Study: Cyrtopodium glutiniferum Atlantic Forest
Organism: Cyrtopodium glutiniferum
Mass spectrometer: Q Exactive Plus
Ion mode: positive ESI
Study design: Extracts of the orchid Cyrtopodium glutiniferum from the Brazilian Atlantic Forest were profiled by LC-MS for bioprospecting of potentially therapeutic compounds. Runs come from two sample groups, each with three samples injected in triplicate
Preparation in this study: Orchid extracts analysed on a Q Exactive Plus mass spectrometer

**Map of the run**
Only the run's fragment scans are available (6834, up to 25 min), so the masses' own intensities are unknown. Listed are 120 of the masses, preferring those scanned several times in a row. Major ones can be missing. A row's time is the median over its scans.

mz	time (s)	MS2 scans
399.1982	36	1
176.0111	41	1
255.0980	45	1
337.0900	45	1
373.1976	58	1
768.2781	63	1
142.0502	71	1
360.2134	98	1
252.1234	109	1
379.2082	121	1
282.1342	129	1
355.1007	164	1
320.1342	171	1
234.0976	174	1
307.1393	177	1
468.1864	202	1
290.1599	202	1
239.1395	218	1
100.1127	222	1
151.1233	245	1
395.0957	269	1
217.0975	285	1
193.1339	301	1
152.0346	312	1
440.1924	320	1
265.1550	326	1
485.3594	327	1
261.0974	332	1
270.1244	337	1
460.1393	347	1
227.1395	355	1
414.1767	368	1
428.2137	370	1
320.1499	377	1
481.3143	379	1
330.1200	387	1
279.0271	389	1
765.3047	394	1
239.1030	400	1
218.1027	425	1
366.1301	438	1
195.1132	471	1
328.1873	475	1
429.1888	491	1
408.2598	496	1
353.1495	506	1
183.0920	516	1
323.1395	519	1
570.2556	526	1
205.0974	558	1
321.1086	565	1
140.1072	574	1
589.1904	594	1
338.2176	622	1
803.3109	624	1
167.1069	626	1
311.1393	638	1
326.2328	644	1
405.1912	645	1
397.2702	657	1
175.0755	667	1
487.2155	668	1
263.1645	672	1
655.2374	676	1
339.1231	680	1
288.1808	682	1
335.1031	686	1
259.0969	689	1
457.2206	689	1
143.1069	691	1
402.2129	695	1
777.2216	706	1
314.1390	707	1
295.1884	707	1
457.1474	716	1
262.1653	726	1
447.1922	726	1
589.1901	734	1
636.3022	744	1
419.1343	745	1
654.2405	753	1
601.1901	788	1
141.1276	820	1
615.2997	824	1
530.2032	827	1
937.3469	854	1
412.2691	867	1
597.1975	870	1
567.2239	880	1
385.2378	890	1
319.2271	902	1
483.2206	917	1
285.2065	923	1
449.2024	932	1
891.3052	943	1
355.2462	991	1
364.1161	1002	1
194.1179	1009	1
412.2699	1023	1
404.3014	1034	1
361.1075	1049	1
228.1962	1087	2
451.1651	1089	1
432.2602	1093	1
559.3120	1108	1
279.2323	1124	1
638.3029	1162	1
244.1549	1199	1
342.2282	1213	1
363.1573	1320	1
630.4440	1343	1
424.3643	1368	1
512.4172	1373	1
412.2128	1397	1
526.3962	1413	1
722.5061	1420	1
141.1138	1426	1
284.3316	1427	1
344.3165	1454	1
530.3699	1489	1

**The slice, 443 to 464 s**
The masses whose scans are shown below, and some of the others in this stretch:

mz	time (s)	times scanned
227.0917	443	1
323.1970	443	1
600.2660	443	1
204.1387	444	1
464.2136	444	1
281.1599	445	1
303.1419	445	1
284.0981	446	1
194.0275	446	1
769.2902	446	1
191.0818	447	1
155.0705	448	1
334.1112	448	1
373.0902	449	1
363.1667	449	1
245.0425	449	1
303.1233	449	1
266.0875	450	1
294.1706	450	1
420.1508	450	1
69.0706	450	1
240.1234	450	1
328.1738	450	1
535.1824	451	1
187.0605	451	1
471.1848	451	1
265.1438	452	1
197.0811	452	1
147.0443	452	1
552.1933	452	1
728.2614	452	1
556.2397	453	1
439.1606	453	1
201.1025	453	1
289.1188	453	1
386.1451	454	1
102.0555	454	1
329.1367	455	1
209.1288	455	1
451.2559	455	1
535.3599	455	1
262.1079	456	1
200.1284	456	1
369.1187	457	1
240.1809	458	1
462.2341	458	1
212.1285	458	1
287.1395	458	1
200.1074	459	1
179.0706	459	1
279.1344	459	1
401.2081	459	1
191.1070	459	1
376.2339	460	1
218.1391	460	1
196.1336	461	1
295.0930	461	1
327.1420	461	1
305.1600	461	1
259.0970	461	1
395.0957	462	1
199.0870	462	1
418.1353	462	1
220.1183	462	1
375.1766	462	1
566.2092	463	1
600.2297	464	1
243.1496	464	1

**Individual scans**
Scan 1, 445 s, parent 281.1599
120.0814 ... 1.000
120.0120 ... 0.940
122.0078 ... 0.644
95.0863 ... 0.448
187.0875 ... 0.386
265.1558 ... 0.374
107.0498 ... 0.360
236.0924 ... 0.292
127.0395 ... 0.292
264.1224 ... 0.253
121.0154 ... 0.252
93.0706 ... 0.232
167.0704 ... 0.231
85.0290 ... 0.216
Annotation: Small ions: 120.0814 C8H10N+. Often a marker: 120.0814 (phenylalanine immonium); isomers are possible.

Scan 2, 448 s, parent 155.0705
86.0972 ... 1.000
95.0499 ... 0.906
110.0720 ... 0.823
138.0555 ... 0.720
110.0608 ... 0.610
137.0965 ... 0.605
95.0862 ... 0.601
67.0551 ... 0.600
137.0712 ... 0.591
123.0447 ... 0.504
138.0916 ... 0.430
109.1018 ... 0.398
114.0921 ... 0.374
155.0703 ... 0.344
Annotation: Losses from the precursor: CH4O to 123.0447, C2H4O2 to 95.0499. Small ions: 123.0447 C7H7O2+, 110.0720 C5H8N3+, 110.0608 C6H8NO+, 95.0862 C7H11+, 95.0499 C6H7O+. Often a marker: 110.0720 (histidine immonium); isomers are possible.

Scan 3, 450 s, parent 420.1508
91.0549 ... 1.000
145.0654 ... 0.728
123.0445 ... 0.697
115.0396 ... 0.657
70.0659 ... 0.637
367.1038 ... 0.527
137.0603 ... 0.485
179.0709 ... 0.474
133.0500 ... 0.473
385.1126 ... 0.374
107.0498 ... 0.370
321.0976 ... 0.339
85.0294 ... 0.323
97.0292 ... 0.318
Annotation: The ion is C17H26NO11+. Confidence 0.94.

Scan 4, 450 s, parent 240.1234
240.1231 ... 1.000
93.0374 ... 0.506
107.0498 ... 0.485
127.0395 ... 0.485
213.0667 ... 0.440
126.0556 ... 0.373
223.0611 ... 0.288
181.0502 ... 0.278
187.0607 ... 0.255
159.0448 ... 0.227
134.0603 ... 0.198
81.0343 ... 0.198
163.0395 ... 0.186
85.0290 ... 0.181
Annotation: The ion is C12H18NO4+. Confidence 0.99.

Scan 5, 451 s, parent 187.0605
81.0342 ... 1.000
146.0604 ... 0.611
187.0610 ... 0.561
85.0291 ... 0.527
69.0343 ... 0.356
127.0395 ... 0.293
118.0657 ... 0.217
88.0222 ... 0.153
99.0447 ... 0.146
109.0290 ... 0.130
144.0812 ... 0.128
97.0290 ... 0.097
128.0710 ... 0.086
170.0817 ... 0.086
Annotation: The ion is C8H11O5+. Possibly formed in the source. Confidence 1.00.

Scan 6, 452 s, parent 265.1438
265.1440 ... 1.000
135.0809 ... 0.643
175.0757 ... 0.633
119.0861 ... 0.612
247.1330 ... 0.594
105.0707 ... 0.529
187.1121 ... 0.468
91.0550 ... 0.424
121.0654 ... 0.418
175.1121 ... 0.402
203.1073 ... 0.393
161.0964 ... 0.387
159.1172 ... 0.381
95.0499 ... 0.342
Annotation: The ion is C15H21O4+. Confidence 1.00.

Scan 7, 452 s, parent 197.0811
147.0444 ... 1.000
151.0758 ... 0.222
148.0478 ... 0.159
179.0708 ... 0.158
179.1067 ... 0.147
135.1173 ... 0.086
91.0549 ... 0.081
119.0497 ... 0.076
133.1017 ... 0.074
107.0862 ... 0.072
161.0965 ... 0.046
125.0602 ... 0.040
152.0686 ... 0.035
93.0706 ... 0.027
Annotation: C10H13O4+; most likely C10H12O4 as [M+H]+. No structure assigned. Confidence 0.96.

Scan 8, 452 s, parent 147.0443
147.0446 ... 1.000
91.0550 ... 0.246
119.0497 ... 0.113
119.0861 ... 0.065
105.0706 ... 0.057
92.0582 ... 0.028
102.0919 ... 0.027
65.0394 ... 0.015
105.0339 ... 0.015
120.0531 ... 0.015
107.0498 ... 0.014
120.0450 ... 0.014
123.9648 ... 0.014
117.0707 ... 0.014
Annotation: The ion is C9H7O2+. Confidence 1.00.

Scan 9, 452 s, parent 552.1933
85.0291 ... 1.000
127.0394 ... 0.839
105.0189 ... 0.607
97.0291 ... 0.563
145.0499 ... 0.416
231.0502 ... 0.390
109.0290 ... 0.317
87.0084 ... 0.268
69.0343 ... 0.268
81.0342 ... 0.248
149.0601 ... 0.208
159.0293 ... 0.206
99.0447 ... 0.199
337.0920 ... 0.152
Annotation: C22H34NO15+; most likely C22H30O15 as [M+NH4]+. No structure assigned. Confidence 0.98.

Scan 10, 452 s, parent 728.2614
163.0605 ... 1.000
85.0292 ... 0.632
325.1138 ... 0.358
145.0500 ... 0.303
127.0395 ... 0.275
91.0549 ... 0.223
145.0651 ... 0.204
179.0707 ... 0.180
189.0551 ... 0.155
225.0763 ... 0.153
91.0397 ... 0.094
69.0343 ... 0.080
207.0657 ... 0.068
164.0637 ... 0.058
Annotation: The ion is C29H46NO20+. Confidence 0.97. Likely class: Organooxygen compounds.

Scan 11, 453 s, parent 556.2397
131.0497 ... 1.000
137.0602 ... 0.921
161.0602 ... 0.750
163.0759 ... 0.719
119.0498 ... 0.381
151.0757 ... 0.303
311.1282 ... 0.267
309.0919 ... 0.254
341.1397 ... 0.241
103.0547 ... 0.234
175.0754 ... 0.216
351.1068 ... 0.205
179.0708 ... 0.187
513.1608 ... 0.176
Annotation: The ion is C26H38NO12+. Confidence 1.00.

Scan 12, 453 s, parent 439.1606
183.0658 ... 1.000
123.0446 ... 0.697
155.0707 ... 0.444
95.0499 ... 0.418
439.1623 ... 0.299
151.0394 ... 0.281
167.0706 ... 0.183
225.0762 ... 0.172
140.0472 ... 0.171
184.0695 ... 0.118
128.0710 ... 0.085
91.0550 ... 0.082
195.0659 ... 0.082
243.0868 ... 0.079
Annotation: C21H27O10+; most likely C21H26O10 as [M+H]+. No structure assigned. Confidence 0.96.
Structure candidates for C21H26O10 [M+H]+, most likely first:
  COc1cc(C(O)C(CO)Oc2c(OC)cc(C(=O)CO)cc2OC)cc(OC)c1O (in silico): 0.19
  none of these: 0.81

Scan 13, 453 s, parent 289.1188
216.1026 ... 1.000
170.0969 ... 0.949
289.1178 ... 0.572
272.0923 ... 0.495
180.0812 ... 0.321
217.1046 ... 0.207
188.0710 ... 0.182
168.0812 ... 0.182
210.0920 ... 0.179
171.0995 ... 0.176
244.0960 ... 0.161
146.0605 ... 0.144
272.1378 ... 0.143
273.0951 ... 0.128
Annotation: Tentative formulas, best first: C15H17N2O4+ 0.94. Top candidate: [M+H]+ of C15H16N2O4. Losses from the precursor: NH3 to 272.0923. Small ions: 170.0969 C12H12N+.

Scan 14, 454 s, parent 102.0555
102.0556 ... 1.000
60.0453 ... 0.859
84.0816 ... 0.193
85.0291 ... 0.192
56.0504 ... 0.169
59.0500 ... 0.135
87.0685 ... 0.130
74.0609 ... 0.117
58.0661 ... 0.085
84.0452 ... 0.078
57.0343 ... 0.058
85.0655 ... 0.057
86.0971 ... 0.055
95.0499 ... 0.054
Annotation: The ion is C4H8NO2+. Confidence 0.99.

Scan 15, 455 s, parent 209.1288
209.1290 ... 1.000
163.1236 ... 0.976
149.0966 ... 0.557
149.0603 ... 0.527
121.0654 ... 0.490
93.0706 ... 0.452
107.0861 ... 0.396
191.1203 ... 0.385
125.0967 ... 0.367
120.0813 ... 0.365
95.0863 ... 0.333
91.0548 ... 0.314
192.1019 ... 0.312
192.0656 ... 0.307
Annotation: The ion is C11H17N2O2+. Confidence 0.97.

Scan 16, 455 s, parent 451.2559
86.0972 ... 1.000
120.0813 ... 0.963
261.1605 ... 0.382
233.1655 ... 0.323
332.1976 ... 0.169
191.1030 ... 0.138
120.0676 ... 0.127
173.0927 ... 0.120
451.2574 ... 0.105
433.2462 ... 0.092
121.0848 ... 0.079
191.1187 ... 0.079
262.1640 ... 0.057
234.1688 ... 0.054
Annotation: C22H35N4O6+; most likely C22H34N4O6 as [M+H]+. No structure assigned. Confidence 0.99.
Structure candidates for C22H34N4O6 [M+H]+, most likely first:
  CCC(C)C(N)C(=O)NC(Cc1ccccc1)C(=O)NC(C)C(=O)NC(C(=O)O)C(C)O (in silico): 0.14
  none of these: 0.86

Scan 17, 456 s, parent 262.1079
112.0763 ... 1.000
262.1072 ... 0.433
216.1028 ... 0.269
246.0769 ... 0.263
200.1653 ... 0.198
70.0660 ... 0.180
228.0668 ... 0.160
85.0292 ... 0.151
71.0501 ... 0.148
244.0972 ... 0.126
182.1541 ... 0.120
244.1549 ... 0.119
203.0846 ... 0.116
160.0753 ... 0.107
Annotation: The ion is C14H16NO4+. Confidence 0.99.

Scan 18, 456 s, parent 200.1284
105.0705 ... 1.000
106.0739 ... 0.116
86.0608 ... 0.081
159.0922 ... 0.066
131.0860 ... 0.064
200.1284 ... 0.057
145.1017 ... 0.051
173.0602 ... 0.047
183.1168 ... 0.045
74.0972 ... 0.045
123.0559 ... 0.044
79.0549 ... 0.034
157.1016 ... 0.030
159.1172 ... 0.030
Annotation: The ion is C10H18NO3+. Confidence 0.98.

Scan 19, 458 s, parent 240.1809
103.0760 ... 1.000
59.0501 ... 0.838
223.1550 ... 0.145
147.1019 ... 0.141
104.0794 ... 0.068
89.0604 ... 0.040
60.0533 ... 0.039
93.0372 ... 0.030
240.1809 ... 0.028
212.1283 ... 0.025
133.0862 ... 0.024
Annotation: Best structure, with high confidence: Tetraglyme, COCCOCCOCCOCCOC (C10H22O5, [M+NH4]+). Confidence 0.98. Likely class: Organooxygen compounds.
Structure candidates for C10H22O5 [M+NH4]+, most likely first:
  Tetraglyme, COCCOCCOCCOCCOC: 0.98
  none of these: 0.02

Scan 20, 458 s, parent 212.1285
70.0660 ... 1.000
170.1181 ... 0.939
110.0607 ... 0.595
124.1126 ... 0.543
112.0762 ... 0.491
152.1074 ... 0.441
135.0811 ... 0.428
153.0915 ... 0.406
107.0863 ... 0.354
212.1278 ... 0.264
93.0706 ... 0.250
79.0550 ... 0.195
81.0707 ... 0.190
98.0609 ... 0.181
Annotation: The ion is C11H18NO3+. Confidence 0.99.

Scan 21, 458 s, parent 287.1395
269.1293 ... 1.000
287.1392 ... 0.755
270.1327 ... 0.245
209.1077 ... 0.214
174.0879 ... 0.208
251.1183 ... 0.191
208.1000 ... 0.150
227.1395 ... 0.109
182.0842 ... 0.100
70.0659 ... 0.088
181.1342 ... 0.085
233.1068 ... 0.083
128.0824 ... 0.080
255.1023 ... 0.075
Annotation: C16H19N2O3+; most likely C16H18N2O3 as [M+H]+. No structure assigned. Confidence 0.99. Likely class: Harmala alkaloids.

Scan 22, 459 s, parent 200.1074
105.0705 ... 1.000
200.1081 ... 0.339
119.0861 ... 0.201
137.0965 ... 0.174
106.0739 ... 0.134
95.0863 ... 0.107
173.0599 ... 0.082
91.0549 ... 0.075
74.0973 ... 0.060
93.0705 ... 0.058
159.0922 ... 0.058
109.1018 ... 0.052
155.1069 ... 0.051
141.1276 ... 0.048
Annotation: The ion is C13H14NO+. Confidence 0.96.

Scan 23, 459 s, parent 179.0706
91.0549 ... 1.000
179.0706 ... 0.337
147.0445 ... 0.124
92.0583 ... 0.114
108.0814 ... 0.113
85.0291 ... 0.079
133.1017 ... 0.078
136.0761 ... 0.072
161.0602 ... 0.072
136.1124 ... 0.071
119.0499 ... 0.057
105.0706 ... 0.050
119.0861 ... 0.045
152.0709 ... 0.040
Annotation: The ion is C10H11O3+. Confidence 1.00.

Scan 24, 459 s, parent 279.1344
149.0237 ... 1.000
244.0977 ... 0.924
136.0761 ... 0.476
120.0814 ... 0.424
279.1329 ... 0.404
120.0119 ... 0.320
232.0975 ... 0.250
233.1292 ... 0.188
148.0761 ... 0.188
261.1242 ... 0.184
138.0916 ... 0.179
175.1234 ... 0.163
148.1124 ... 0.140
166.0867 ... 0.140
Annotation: Best ion formula, uncertain: C14H19N2O4+. Confidence 0.84.

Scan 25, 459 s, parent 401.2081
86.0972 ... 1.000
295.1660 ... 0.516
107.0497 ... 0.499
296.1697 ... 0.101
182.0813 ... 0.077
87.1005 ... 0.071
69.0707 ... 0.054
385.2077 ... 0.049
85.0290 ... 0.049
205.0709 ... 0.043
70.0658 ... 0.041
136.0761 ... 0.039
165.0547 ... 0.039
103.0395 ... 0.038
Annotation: C22H29N2O5+; most likely C22H28N2O5 as [M+H]+. No structure assigned. Confidence 0.94. Likely class: Carboxylic acids and derivatives.

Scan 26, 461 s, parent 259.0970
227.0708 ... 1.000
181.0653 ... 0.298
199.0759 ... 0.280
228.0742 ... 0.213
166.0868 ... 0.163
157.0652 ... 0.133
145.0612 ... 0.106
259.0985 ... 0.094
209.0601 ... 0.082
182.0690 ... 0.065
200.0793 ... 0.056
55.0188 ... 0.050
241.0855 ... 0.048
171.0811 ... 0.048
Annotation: C15H15O4+; most likely C15H14O4 as [M+H]+. No structure assigned. Confidence 0.96.

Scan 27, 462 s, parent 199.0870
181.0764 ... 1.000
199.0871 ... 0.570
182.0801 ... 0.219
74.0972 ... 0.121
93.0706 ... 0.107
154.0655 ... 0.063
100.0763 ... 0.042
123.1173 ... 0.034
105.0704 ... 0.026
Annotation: C12H11N2O+; most likely C12H10N2O as [M+H]+. No structure assigned. Confidence 0.96.
Structure candidates for C12H10N2O [M+H]+, most likely first:
  OCc1nccc2c1[nH]c1ccccc12: 0.18
  9H-pyrido[3,4-b]indol-3-ylmethanol, OCc1cc2c(cn1)[nH]c1ccccc12: 0.09
  none of these: 0.73

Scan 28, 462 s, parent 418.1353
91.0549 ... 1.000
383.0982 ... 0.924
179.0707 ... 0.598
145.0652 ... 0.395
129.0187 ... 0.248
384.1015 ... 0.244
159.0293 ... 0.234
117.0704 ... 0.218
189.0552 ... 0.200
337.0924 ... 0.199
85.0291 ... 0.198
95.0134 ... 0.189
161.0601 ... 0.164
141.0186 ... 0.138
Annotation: The ion is C17H24NO11+. Confidence 0.99. Likely class: Organooxygen compounds.

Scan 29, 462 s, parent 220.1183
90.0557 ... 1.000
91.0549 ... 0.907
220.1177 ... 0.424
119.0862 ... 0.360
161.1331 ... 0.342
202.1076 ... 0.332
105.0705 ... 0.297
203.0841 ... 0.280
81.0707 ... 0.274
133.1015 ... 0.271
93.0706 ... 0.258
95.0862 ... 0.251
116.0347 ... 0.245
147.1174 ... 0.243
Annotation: The ion is C9H18NO5+. Confidence 0.98.
Structure candidates for C9H17NO5 [M+H]+, most likely first:
  pantothenic acid, CC(C)(CO)C(O)C(=O)NCCC(=O)O: 0.32
  2-[(2,4-dihydroxy-3,3-dimethylbutanoyl)amino]propanoic acid, CC(NC(=O)C(O)C(C)(C)CO)C(=O)O: 0.04
  none of these: 0.64

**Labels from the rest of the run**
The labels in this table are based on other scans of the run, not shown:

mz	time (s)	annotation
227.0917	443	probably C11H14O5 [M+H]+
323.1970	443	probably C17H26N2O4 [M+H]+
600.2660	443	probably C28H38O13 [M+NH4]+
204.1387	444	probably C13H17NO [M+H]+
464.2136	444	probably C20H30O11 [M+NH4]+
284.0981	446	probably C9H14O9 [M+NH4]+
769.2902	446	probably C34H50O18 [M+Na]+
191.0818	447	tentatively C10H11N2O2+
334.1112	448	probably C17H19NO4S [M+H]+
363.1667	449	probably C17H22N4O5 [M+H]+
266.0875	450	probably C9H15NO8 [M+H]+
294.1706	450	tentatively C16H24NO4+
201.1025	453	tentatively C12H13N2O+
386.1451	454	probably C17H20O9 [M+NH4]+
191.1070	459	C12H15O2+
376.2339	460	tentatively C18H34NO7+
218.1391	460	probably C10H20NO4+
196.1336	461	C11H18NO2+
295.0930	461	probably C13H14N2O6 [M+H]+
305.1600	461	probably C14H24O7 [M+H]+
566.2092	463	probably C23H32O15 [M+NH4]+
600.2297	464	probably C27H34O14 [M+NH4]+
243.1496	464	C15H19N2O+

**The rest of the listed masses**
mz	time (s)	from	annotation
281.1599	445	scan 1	no label
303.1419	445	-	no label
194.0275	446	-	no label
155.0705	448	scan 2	no label
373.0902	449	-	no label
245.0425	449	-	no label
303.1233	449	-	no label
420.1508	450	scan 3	C17H26NO11+
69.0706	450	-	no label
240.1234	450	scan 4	C12H18NO4+
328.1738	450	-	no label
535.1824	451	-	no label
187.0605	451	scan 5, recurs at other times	C8H11O5+ (perhaps background, or a peak's tail)
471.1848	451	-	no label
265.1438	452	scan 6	C15H21O4+
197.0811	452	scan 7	probably C10H12O4 [M+H]+
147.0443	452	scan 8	C9H7O2+
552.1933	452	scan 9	probably C22H30O15 [M+NH4]+
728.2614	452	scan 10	C29H46NO20+
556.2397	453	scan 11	C26H38NO12+
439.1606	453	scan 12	probably C21H26O10 [M+H]+
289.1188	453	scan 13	no label
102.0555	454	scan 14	C4H8NO2+
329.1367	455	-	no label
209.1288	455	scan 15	C11H17N2O2+
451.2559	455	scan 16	probably C22H34N4O6 [M+H]+
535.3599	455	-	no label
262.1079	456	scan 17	C14H16NO4+
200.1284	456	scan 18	C10H18NO3+
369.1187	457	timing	probably [M+H]+ of the molecule that gives 386.1451 (C17H20O9)
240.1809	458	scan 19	Tetraglyme, C10H22O5 [M+NH4]+, usually a lab contaminant
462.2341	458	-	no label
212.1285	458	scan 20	C11H18NO3+
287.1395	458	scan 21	probably C16H18N2O3 [M+H]+
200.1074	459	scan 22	C13H14NO+
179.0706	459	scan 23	C10H11O3+
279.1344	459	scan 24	tentatively C14H19N2O4+
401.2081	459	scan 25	probably C22H28N2O5 [M+H]+
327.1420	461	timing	probably [M+Na]+ of the molecule that gives 305.1600 (C14H24O7)
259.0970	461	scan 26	probably C15H14O4 [M+H]+
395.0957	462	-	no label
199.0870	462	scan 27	probably C12H10N2O [M+H]+
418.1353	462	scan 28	C17H24NO11+
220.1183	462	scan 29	C9H18NO5+
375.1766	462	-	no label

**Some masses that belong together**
- At 454 s, 2 masses probably come from one molecule, C17H20O9: 386.1451 [M+NH4]+ and 369.1187 [M+H]+.
- At 461 s, 2 masses probably come from one molecule, C14H24O7: 305.1600 [M+H]+ and 327.1420 [M+Na]+.